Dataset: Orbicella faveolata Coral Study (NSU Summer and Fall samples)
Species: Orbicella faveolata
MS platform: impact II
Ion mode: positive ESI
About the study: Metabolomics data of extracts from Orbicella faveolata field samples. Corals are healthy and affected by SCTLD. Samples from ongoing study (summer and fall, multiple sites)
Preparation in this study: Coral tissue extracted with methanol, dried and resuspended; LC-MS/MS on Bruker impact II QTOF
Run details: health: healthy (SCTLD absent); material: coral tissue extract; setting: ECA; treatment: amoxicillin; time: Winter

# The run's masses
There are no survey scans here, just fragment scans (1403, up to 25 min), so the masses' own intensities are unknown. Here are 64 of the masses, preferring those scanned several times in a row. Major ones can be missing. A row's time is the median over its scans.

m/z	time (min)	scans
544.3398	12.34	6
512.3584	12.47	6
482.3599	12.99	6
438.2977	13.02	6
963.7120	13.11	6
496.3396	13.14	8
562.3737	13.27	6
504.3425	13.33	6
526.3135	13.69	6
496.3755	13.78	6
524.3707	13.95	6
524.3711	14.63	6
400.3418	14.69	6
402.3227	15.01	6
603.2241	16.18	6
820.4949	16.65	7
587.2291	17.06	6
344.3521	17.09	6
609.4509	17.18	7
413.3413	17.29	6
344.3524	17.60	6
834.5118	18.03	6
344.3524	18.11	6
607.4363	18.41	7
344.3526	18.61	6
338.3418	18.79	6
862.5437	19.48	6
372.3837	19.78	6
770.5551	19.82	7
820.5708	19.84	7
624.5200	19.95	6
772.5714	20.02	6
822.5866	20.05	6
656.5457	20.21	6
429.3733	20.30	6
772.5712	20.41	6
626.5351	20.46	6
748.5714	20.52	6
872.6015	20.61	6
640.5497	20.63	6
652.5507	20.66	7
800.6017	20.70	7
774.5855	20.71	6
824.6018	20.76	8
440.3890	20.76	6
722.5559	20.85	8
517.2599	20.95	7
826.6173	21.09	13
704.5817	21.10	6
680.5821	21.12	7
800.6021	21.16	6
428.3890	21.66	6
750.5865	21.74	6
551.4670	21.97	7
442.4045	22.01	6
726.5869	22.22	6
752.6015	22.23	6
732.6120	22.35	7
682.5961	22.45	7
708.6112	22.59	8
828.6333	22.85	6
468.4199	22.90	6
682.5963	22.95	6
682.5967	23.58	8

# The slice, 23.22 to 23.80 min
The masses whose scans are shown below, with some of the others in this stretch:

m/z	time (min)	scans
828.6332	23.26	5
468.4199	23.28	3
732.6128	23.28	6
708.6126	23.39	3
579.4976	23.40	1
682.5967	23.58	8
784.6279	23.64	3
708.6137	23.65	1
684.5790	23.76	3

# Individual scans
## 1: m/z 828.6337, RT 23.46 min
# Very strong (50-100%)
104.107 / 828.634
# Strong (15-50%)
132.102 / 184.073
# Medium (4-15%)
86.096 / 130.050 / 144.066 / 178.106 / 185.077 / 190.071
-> Fragments with one fitting formula: 144.066 C6H10NO3+, 132.102 C6H14NO2+, 130.050 C5H8NO3+, 104.107 C5H14NO+, 86.096 C5H12N+.

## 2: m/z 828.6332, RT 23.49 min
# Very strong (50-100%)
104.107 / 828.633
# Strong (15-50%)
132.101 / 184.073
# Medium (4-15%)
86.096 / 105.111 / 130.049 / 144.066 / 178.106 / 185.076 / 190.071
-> Fragments with one fitting formula: 144.066 C6H10NO3+, 130.049 C5H8NO3+, 104.107 C5H14NO+, 86.096 C5H12N+.

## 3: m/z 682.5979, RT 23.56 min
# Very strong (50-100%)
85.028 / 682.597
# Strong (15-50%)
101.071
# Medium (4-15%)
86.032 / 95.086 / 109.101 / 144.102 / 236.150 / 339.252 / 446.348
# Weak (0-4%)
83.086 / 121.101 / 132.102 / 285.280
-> Ranked ion formulas (unconfirmed): C41H80NO6+, score 0.77. Under C41H80NO6+: peaks explained: 446.348 C24H48NO6+, 339.252 C20H35O4+, 236.150 C10H22NO5+, 109.101 C8H13+, 95.086 C7H11+, 85.028 C4H5O2+.

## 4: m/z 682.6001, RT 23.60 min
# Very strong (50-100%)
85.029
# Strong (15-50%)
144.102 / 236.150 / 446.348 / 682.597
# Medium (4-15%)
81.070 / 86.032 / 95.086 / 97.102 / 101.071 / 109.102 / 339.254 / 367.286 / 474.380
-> Fragments with one fitting formula: 144.102 C7H14NO2+, 109.102 C8H13+, 101.071 C4H9N2O+, 97.102 C7H13+, 95.086 C7H11+, 85.029 C4H5O2+, 81.070 C6H9+. Ranked ion formulas (unconfirmed): C41H80NO6+, score 0.36.

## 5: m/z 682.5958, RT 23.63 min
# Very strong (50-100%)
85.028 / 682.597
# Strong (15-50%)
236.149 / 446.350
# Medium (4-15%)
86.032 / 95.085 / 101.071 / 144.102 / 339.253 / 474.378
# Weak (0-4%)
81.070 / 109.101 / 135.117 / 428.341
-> Ranked ion formulas (unconfirmed): C41H80NO6+, score 0.73. Under C41H80NO6+: fragments: 474.378 C26H52NO6+, 446.350 C24H48NO6+, 339.253 C20H35O4+, 236.149 C10H22NO5+, 95.085 C7H11+, 85.028 C4H5O2+.

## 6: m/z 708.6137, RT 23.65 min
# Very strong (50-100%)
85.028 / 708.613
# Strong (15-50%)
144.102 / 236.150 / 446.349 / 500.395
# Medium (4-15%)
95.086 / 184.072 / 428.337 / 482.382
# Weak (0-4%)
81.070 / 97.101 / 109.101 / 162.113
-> Tentative composition C43H82NO6+. A better scan would help confirm this. Estimated probability 0.71.
Peak formulas, by exact mass:
81.070 C6H9+
85.028 C4H5O2+
95.086 C7H11+
97.101 C7H13+
109.101 C8H13+
144.102 C7H14NO2+
162.113 C7H16NO3+
236.150 C10H22NO5+
428.337 C24H46NO5+
446.349 C24H48NO6+
482.382 C28H52NO5+
500.395 C28H54NO6+
708.613 C43H82NO6+ (precursor)

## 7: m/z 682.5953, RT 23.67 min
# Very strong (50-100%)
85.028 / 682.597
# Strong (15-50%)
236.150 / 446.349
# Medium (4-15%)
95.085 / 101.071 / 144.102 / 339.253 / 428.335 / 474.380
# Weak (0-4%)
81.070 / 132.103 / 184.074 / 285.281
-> Ranked ion formulas (unconfirmed): C41H80NO6+, score 0.77. Under C41H80NO6+: assigned product ions: 474.380 C26H52NO6+, 446.349 C24H48NO6+, 428.335 C24H46NO5+, 339.253 C20H35O4+, 236.150 C10H22NO5+, 95.085 C7H11+, 85.028 C4H5O2+, 81.070 C6H9+.

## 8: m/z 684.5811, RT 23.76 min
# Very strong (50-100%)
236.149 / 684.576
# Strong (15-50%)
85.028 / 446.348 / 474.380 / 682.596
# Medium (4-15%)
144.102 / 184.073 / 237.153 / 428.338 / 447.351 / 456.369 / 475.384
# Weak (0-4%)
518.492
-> Tentative composition C40H78NO7+.
Peak formulas, by exact mass:
85.028 C4H5O2+
144.102 C7H14NO2+
236.149 C10H22NO5+
428.338 C24H46NO5+
446.348 C24H48NO6+
456.369 C26H50NO5+
474.380 C26H52NO6+
518.492 C34H64NO2+
684.576 C40H78NO7+ (precursor)

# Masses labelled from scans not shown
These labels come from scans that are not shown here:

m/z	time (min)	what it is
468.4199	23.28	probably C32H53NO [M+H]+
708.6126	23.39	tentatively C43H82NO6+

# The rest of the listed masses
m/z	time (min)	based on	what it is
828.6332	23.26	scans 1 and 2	no label
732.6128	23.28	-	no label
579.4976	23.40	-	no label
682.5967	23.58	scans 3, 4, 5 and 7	no label
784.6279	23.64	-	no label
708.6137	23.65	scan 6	tentatively C43H82NO6+
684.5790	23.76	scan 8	tentatively C40H78NO7+